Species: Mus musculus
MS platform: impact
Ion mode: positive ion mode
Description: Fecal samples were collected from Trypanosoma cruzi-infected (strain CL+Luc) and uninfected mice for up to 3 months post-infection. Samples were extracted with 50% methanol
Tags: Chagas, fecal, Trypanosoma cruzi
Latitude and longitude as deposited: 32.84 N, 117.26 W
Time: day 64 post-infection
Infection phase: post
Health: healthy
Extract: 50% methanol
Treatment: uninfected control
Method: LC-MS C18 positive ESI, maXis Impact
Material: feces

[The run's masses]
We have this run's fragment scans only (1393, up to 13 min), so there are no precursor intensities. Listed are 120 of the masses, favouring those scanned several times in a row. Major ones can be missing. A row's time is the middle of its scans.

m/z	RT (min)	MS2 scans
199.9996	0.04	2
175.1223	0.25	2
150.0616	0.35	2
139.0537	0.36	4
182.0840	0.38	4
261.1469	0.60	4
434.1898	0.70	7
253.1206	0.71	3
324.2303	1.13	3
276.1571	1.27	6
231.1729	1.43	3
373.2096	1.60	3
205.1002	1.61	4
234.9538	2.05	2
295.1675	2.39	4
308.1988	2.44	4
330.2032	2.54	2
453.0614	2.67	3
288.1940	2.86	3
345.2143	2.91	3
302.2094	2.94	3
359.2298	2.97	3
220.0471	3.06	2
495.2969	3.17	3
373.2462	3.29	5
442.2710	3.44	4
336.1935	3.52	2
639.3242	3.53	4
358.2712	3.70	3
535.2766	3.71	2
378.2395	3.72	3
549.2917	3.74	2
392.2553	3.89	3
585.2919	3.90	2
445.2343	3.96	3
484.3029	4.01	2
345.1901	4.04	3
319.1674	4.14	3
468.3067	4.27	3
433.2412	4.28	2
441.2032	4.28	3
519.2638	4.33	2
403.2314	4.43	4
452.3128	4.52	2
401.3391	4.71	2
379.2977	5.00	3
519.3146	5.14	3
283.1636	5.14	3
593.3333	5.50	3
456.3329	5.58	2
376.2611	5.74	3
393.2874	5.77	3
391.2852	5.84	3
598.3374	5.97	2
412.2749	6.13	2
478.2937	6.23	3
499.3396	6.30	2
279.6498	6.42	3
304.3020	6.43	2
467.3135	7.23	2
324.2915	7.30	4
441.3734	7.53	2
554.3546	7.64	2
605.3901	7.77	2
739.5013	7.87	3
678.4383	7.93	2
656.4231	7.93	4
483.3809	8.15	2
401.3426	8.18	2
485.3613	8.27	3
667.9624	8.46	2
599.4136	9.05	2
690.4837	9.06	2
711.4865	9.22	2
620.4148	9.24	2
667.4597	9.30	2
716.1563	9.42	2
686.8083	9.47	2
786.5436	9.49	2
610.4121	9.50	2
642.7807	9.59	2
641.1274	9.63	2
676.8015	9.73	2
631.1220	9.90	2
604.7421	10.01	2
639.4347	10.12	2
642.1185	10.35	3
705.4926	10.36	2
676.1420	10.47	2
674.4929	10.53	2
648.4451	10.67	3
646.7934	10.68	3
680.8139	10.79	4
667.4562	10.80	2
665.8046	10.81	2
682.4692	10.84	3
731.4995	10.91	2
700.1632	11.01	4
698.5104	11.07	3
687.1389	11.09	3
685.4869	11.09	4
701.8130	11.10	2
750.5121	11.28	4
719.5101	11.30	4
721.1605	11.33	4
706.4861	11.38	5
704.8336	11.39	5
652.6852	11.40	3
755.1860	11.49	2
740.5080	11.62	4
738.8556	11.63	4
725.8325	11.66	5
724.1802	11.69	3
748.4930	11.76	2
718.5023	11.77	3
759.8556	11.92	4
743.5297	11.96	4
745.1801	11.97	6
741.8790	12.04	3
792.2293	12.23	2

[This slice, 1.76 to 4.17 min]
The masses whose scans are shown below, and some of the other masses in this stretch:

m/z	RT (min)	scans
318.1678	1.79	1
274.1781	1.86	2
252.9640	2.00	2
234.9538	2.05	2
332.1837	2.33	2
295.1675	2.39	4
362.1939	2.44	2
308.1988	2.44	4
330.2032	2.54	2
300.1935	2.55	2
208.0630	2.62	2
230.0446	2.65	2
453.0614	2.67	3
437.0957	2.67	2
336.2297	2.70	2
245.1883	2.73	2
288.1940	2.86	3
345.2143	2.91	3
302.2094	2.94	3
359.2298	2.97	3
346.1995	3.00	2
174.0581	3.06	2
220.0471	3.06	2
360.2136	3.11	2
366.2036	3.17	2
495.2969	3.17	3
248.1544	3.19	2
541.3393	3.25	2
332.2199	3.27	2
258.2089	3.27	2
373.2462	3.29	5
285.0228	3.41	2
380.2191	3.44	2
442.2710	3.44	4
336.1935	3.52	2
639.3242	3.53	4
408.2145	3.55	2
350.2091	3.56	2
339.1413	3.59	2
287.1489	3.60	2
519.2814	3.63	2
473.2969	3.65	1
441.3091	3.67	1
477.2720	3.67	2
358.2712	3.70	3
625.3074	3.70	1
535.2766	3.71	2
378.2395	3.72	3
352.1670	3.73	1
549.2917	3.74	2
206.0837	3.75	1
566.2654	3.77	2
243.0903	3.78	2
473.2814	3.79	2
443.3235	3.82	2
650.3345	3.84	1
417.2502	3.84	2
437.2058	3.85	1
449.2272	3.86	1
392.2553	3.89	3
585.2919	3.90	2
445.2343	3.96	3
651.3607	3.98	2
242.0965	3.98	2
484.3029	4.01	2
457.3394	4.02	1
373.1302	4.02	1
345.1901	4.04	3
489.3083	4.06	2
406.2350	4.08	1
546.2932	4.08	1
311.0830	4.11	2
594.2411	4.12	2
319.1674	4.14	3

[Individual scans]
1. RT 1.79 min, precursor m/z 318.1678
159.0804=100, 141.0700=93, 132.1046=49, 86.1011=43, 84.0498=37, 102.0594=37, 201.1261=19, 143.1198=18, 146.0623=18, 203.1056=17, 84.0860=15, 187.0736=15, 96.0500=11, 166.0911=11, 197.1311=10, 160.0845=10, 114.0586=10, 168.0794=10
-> Likely formula C13H23N3O6 ([M+H]+, ion C13H24N3O6+). Confidence 0.97.
Candidates for C13H23N3O6 [M+H]+, with the chance of each:
- Gly-Glu-Leu, CC(C)CC(NC(=O)C(CCC(=O)O)NC(=O)CN)C(=O)O 12%
- Gly-Glu-Ile, CCC(C)C(NC(=O)C(CCC(=O)O)NC(=O)CN)C(=O)O 8%
- something else 80%
Peak assignments:
- 141.0700 C11H9+
- 143.1198 C7H15N2O+
- 146.0623 C9H8NO+
- 187.0736 C7H11N2O4+
- 197.1311 C10H17N2O2+
- 201.1261 C9H17N2O3+
- 203.1056 C8H15N2O4+

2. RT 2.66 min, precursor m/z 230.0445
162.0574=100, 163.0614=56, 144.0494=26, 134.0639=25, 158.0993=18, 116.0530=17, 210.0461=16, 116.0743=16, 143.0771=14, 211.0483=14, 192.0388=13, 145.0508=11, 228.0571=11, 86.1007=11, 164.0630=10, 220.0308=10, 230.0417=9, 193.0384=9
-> Best ion formula, uncertain: C10H9NNaO4+. Another ion of the same compound would help confirm this. Some main peaks are unassigned, so the spectrum may be mixed.

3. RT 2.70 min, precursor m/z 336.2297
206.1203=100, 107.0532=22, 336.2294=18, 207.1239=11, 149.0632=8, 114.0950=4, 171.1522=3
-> Likely formula C18H29N3O3 ([M+H]+, ion C18H30N3O3+). Confidence 0.99. Likely class: Phenols.
Candidates for C18H29N3O3 [M+H]+, with the chance of each:
- CC(=O)NCCCCNCCCNC(=O)CCc1ccc(O)cc1 (in silico) 22%
- something else 78%
Peak assignments:
- 206.1203 C12H16NO2+
- 336.2294 C18H30N3O3+ precursor

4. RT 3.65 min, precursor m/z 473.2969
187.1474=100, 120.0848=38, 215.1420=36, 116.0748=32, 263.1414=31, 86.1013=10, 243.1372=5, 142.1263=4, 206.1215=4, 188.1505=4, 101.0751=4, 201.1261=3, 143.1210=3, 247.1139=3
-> Likely formula C22H40N4O7 ([M+H]+, ion C22H41N4O7+). This scan alone may not settle the call. Confidence 0.85.
Peak assignments:
- 187.1474 C9H19N2O2+
- 215.1420 C10H19N2O3+
- 243.1372 C11H19N2O4+

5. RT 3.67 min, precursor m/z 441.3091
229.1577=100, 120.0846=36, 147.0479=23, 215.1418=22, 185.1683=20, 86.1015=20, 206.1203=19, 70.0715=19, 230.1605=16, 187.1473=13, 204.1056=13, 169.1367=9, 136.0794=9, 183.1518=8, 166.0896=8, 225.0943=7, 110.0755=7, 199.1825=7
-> Likely formula C22H40N4O5 ([M+H]+, ion C22H41N4O5+). This scan alone may not settle the call. Confidence 0.79.
Peak assignments:
- 183.1518 C10H19N2O+
- 187.1473 C9H19N2O2+
- 199.1825 C11H23N2O+
- 204.1056 C12H14NO2+
- 206.1203 C12H16NO2+
- 215.1418 C10H19N2O3+
- 225.0943 C15H13O2+
- 229.1577 C11H21N2O3+

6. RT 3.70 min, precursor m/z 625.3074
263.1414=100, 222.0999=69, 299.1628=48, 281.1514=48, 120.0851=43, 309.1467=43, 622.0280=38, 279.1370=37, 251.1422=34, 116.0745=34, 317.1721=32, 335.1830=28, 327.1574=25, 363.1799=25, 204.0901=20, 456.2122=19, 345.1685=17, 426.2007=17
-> Likely formula C29H44N4O11 ([M+H]+, ion C29H45N4O11+). This scan alone may not settle the call. Confidence 0.74.
Candidates for C29H44N4O11 [M+H]+, with the chance of each:
- CC(C)CC(NC(=O)C(CO)NCC(=O)C(O)C(O)C(O)CO)C(=O)NC(Cc1ccccc1)C(=O)N1CCCC1C(=O)O (in silico) 6%
- CCC(C)C(NC(=O)C(CO)NCC(=O)C(O)C(O)C(O)CO)C(=O)NC(Cc1ccccc1)C(=O)N1CCCC1C(=O)O (in silico) 5%
- something else 89%
Peak assignments:
- 204.0901 C8H14NO5+
- 222.0999 C8H16NO6+
- 251.1422 C13H19N2O3+
- 263.1414 C14H19N2O3+
- 279.1370 C14H19N2O4+
- 281.1514 C14H21N2O4+
- 299.1628 C14H23N2O5+
- 309.1467 C15H21N2O5+
- 327.1574 C15H23N2O6+
- 345.1685 C15H25N2O7+
- 426.2007 C17H32NO11+

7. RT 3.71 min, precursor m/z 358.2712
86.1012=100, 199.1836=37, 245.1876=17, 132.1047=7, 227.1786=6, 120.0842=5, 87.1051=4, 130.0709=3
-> Best ion formula, uncertain: C18H36N3O4+. Some main peaks are unassigned, so the spectrum may be mixed.

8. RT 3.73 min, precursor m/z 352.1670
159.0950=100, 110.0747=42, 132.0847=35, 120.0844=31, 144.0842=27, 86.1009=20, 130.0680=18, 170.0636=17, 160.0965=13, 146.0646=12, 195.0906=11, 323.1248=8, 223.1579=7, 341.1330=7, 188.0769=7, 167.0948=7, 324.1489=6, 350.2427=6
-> The ion is C20H22N3O3+. Some main peaks are unassigned, so the spectrum may be mixed.

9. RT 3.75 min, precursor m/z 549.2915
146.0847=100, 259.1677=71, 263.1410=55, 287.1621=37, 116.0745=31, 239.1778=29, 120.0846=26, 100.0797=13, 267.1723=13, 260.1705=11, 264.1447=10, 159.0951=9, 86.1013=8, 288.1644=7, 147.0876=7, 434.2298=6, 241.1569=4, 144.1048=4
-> Best ion formula, uncertain: C27H41N4O8+. Confidence 0.63.
Peak assignments:
- 239.1778 C13H23N2O2+
- 241.1569 C12H21N2O3+
- 259.1677 C12H23N2O4+
- 263.1410 C14H19N2O3+
- 267.1723 C14H23N2O3+
- 287.1621 C13H23N2O5+
- 434.2298 C22H32N3O6+

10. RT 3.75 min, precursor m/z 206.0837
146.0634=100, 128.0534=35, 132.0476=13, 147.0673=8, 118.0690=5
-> Best ion formula, uncertain: C11H12NO3+. Some main peaks are unassigned, so the spectrum may be mixed.

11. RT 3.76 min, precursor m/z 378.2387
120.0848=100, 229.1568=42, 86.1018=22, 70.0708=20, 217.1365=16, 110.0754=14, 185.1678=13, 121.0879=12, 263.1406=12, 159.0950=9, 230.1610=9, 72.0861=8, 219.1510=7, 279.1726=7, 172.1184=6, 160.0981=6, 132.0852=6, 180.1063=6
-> Best ion formula, uncertain: C20H32N3O4+. Some main peaks are unassigned, so the spectrum may be mixed.

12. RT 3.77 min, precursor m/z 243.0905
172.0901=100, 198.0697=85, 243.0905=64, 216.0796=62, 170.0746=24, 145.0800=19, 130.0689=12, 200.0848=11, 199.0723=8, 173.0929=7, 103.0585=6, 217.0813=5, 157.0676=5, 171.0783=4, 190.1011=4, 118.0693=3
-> The ion is C12H11N4O2+. This scan alone may not settle the call. Confidence 0.92.
Peak assignments:
- 198.0697 C11H8N3O+ loss of CH3NO
- 200.0848 C11H10N3O+ loss of HNCO
- 216.0796 C11H10N3O2+ loss of HCN
- 243.0905 C12H11N4O2+ precursor

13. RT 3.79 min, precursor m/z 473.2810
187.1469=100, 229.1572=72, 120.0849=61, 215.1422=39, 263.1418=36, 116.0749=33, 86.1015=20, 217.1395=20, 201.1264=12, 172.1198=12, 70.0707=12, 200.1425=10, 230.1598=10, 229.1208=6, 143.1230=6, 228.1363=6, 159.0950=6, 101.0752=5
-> Likely formula C22H40N4O5S ([M+H]+, ion C22H41N4O5S+). This scan alone may not settle the call. Confidence 0.81.
Peak assignments:
- 120.0849 C5H14NS+
- 159.0950 C7H15N2S+
- 187.1469 C9H19N2O2+
- 201.1264 C9H17N2O3+
- 215.1422 C10H19N2O3+
- 217.1395 C10H21N2OS+
- 228.1363 C10H18N3O3+
- 229.1208 C10H17N2O4+
- 229.1572 C11H21N2O3+
- 263.1418 C14H19N2O3+

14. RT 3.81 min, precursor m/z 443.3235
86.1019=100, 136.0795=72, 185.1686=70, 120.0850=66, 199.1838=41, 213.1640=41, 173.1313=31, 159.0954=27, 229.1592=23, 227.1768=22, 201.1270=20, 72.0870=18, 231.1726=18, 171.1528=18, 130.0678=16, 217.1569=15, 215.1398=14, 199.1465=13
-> Best ion formula, uncertain: C22H43N4O5+. Some main peaks are unassigned, so the spectrum may be mixed.

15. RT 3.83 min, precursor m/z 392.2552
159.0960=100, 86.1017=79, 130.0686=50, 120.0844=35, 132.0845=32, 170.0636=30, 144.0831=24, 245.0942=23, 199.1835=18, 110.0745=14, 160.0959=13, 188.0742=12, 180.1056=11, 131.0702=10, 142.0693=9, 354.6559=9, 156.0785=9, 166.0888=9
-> Likely formula C21H33N3O4 ([M+H]+, ion C21H34N3O4+). Some main peaks are unassigned, so the spectrum may be mixed.

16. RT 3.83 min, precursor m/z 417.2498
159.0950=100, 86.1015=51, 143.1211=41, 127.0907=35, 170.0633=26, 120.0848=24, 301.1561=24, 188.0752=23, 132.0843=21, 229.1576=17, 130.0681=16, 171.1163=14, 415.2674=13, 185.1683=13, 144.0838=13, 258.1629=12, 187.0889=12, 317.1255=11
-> The ion is C22H33N4O4+. Some main peaks are unassigned, so the spectrum may be mixed.

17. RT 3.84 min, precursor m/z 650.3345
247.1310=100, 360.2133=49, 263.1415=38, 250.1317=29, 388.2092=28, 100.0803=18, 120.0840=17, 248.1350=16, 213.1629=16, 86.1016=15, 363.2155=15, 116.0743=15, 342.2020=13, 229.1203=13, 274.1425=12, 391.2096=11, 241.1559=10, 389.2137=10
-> Likely formula C31H47N5O10 ([M+H]+, ion C31H48N5O10+). Confidence 0.79.
Peak assignments:
- 213.1629 C11H21N2O2+
- 229.1203 C10H17N2O4+
- 241.1559 C12H21N2O3+
- 247.1310 C10H19N2O5+
- 263.1415 C14H19N2O3+
- 274.1425 C11H20N3O5+

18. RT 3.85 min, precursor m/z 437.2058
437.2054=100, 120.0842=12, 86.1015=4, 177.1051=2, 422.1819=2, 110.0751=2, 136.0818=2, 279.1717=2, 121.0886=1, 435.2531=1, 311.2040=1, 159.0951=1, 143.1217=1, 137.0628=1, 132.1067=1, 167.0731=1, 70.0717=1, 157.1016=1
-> The ion is C23H30N2NaO5+. Another ion of the same compound would help confirm this.

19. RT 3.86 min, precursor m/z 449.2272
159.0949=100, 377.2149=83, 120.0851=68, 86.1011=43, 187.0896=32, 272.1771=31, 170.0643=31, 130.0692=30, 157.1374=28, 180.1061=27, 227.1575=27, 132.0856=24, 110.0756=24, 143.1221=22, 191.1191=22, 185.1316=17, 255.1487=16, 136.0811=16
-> Likely formula C22H32N4O4S ([M+H]+, ion C22H33N4O4S+). This scan alone may not settle the call. Confidence 0.70.
Candidates for C22H32N4O4S [M+H]+, with the chance of each:
- CSCCC(NC(=O)C(CC(C)C)NC(=O)C(N)Cc1c[nH]c2ccccc12)C(=O)O 9%
- CCC(C)C(NC(=O)C(N)Cc1c[nH]c2ccccc12)C(=O)NC(CCSC)C(=O)O 9%
- something else 82%
Peak assignments:
- 120.0851 C5H14NS+
- 130.0692 C6H12NS+
- 132.0856 C6H14NS+
- 136.0811 C5H14NOS+
- 159.0949 C7H15N2S+
- 170.0643 C8H12NOS+
- 180.1061 C7H18NO2S+
- 185.1316 C9H17N2O2+
- 187.0896 C11H11N2O+
- 191.1191 C11H15N2O+
- 272.1771 C16H22N3O+

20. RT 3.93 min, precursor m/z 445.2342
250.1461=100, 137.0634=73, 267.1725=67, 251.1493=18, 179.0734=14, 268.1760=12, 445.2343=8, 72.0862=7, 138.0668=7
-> Tentatively JBIR-94, COc1cc(CCC(=O)NCCCCNC(=O)CCc2ccc(O)c(OC)c2)ccc1O (C24H32N2O6, [M+H]+). Confidence 0.69.
Candidates for C24H32N2O6 [M+H]+, with the chance of each:
- JBIR-94, COc1cc(CCC(=O)NCCCCNC(=O)CCc2ccc(O)c(OC)c2)ccc1O 69%
- something else 31%
Peak assignments:
- 179.0734 C10H11O3+
- 250.1461 C14H20NO3+
- 267.1725 C14H23N2O3+
- 445.2343 C24H33N2O6+ precursor

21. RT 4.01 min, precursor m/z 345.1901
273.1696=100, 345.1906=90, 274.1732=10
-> Best ion formula, uncertain: C21H29O2S+. This scan alone may not settle the call. Confidence 0.68.
Candidates for C21H28O2S [M+H]+, with the chance of each:
- CC(=O)C1CCC2C3CC4SCC5(CCC(=O)C=C45)C3CCC12C 25%
- CC(=O)C1CCC2C3CC4=C5CC(=O)CCC5(CS4)C3CCC12C 5%
- something else 70%
Peak assignments:
- 273.1696 C18H25S+ loss of C3H4O2
- 345.1906 C21H29O2S+ precursor

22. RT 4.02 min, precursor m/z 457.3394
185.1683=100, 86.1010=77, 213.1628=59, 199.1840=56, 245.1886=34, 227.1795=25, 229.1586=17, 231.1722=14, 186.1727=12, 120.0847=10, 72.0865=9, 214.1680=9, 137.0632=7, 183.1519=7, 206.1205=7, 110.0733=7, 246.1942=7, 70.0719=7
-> Likely formula C23H44N4O5 ([M+H]+, ion C23H45N4O5+). Confidence 0.97.
Peak assignments:
- 110.0733 C5H8N3+
- 183.1519 C10H19N2O+
- 199.1840 C11H23N2O+
- 206.1205 C12H16NO2+
- 213.1628 C11H21N2O2+
- 231.1722 C11H23N2O3+
- 245.1886 C12H25N2O3+

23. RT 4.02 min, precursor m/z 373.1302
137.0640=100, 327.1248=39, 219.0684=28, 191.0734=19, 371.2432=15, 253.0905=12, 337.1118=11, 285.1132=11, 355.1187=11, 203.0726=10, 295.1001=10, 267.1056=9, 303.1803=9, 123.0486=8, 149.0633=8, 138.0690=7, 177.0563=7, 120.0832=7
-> Best ion formula, uncertain: C20H21O7+. This scan alone may not settle the call. Confidence 0.75.
Peak assignments:
- 177.0563 C10H9O3+
- 191.0734 C11H11O3+
- 203.0726 C12H11O3+
- 219.0684 C12H11O4+
- 253.0905 C16H13O3+
- 267.1056 C17H15O3+
- 285.1132 C17H17O4+ loss of C3H4O3
- 295.1001 C18H15O4+ loss of C2H6O3
- 327.1248 C19H19O5+ loss of CH2O2
- 337.1118 C20H17O5+ loss of 2 H2O
- 355.1187 C20H19O6+ loss of H2O

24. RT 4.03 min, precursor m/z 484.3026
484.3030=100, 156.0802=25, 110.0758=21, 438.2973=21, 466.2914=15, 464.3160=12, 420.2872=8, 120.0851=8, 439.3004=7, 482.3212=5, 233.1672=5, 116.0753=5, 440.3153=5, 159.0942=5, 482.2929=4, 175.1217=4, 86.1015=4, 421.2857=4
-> Mass differences fit H2O to 466.2914, CO2 to 440.3153, CH2O2 to 438.2973, CH2O2 + H2O to 420.2872. No confident formula. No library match.

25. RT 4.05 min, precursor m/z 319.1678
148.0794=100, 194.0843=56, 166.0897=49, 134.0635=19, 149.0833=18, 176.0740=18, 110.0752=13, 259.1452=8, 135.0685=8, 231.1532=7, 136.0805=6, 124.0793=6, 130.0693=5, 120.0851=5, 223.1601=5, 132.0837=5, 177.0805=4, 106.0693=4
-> The ion is C17H23N2O4+. This scan alone may not settle the call. Some main peaks are unassigned, so the spectrum may be mixed.

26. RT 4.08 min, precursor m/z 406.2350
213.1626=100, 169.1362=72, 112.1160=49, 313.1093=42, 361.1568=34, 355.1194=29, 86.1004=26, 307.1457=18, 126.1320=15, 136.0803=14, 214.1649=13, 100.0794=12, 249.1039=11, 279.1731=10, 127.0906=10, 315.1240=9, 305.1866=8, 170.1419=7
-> Best ion formula, uncertain: C21H32N3O5+. This scan alone may not settle the call. Some main peaks are unassigned, so the spectrum may be mixed.

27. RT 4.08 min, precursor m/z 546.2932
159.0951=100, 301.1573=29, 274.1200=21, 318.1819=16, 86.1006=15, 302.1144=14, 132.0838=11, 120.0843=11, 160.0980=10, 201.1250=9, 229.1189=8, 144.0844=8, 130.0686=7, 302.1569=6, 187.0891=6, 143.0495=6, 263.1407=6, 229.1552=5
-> Likely formula C27H39N5O7 ([M+H]+, ion C27H40N5O7+).

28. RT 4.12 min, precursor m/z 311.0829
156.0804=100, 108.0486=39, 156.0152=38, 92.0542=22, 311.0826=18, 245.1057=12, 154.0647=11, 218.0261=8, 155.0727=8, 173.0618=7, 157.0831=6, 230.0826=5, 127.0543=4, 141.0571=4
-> [M+H]+ of C12H14N4O4S, probably Sulfadimethoxine, COc1cc(NS(=O)(=O)c2ccc(N)cc2)nc(OC)n1. Confidence 0.79. Likely class: Benzene and substituted derivatives.
Candidates for C12H14N4O4S [M+H]+, with the chance of each:
- Sulfadimethoxine, COc1cc(NS(=O)(=O)c2ccc(N)cc2)nc(OC)n1 79%
- sulphamoprine, COc1cc(OC)nc(NS(=O)(=O)c2ccc(N)cc2)n1 9%
- Sulfadoxine, COc1ncnc(NS(=O)(=O)c2ccc(N)cc2)c1OC 5%
- something else 7%
Peak assignments:
- 92.0542 C3H10NS+
- 108.0486 C3H10NOS+
- 127.0543 C10H7+
- 155.0727 C8H11O3+
- 218.0261 C6H8N3O4S+ loss of C6H7N
- 245.1057 C12H13N4O2+ loss of H2O2S
- 311.0826 C12H15N4O4S+ precursor

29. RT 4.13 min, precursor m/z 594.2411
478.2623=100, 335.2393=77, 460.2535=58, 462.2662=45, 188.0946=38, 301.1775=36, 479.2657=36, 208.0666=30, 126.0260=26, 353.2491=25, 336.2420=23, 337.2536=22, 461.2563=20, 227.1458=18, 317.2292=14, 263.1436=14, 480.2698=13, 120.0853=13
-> Likely formula C26H43NO10S2 ([M+H]+, ion C26H44NO10S2+). Confidence 0.84.
Candidates for C26H43NO10S2 [M+H]+, with the chance of each:
- CC(CCC(=O)NCCS(=O)(=O)O)C1CCC2C3C(=O)CC4CC(OS(=O)(=O)O)CCC4(C)C3CC(O)C12C (in silico) 4%
- CC(CCC(=O)NCCS(=O)(=O)O)C1CCC2C3C(OS(=O)(=O)O)CC4CC(=O)CCC4(C)C3CC(O)C12C (in silico) 3%
- CC(CCC(=O)NCCS(=O)(=O)O)C1CCC2C3C(O)CC4CC(=O)CCC4(C)C3CC(OS(=O)(=O)O)C12C (in silico) 3%
- something else 90%
Peak assignments:
- 120.0853 C5H14NS+
- 188.0946 C8H14NO4+
- 208.0666 C7H14NO4S+
- 227.1458 C16H19O+
- 263.1436 C19H19O+
- 317.2292 C24H29+
- 335.2393 C24H31O+
- 337.2536 C24H33O+
- 353.2491 C24H33O2+

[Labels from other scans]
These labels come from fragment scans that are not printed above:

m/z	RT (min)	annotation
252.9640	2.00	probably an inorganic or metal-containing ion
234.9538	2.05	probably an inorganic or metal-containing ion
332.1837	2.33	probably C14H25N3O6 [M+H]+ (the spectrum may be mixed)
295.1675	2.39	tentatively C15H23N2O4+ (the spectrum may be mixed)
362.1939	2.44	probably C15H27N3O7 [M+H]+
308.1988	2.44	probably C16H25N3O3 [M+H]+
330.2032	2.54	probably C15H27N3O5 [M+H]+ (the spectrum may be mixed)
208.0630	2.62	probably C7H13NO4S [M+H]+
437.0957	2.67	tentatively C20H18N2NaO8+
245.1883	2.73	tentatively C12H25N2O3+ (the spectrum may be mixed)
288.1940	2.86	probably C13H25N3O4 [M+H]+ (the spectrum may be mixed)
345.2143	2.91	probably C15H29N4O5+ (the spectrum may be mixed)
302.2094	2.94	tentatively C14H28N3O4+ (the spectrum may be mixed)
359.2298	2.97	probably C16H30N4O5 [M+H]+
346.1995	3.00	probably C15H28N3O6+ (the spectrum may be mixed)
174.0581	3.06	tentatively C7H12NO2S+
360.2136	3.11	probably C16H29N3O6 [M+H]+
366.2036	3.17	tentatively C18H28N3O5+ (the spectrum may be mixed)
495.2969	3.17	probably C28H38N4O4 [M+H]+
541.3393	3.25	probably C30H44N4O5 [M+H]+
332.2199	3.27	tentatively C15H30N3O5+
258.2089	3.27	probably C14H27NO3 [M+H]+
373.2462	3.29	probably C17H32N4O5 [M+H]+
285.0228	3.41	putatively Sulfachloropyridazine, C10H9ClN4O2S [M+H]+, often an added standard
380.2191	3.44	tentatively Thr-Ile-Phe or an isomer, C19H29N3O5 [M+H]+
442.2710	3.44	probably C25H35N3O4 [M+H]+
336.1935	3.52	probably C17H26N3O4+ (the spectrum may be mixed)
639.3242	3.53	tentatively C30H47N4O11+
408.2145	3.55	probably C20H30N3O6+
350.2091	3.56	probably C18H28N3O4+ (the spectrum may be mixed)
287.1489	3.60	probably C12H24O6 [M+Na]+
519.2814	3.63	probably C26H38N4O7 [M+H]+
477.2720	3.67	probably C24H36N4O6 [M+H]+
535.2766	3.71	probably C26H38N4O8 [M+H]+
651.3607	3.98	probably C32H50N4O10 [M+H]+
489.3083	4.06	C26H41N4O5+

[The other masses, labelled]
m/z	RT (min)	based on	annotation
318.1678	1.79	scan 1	probably C13H23N3O6 [M+H]+
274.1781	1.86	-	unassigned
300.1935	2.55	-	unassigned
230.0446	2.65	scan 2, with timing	tentatively C10H9NNaO4+ (the spectrum may be mixed), though it may just be [M+Na]+ of the molecule that gives 208.0630 (C7H13NO4S)
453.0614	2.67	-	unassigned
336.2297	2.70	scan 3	probably C18H29N3O3 [M+H]+
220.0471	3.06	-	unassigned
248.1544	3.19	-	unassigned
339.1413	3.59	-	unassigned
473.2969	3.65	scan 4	probably C22H40N4O7 [M+H]+
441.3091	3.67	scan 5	probably C22H40N4O5 [M+H]+
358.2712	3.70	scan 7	tentatively C18H36N3O4+ (the spectrum may be mixed)
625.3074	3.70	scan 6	probably C29H44N4O11 [M+H]+
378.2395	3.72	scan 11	tentatively C20H32N3O4+ (the spectrum may be mixed)
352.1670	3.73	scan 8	probably C20H22N3O3+ (the spectrum may be mixed)
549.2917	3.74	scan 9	tentatively C27H41N4O8+
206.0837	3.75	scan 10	tentatively C11H12NO3+ (the spectrum may be mixed)
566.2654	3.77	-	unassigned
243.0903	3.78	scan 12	probably C12H11N4O2+
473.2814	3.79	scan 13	probably C22H40N4O5S [M+H]+
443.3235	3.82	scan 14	tentatively C22H43N4O5+ (the spectrum may be mixed)
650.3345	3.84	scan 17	probably C31H47N5O10 [M+H]+
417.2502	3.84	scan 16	probably C22H33N4O4+ (the spectrum may be mixed)
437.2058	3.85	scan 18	probably C23H30N2NaO5+
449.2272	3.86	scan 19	probably C22H32N4O4S [M+H]+
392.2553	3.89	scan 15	probably C21H33N3O4 [M+H]+ (the spectrum may be mixed)
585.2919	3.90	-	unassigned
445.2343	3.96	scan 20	tentatively JBIR-94, C24H32N2O6 [M+H]+
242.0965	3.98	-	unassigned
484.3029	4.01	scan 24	unassigned
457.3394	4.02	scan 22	probably C23H44N4O5 [M+H]+
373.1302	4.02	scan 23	tentatively C20H21O7+
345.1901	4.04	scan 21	tentatively C21H29O2S+
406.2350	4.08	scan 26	tentatively C21H32N3O5+ (the spectrum may be mixed)
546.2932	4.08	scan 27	probably C27H39N5O7 [M+H]+
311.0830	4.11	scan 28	likely Sulfadimethoxine, C12H14N4O4S [M+H]+, often an added standard
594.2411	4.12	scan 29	probably C26H43NO10S2 [M+H]+
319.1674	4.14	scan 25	probably C17H23N2O4+ (the spectrum may be mixed)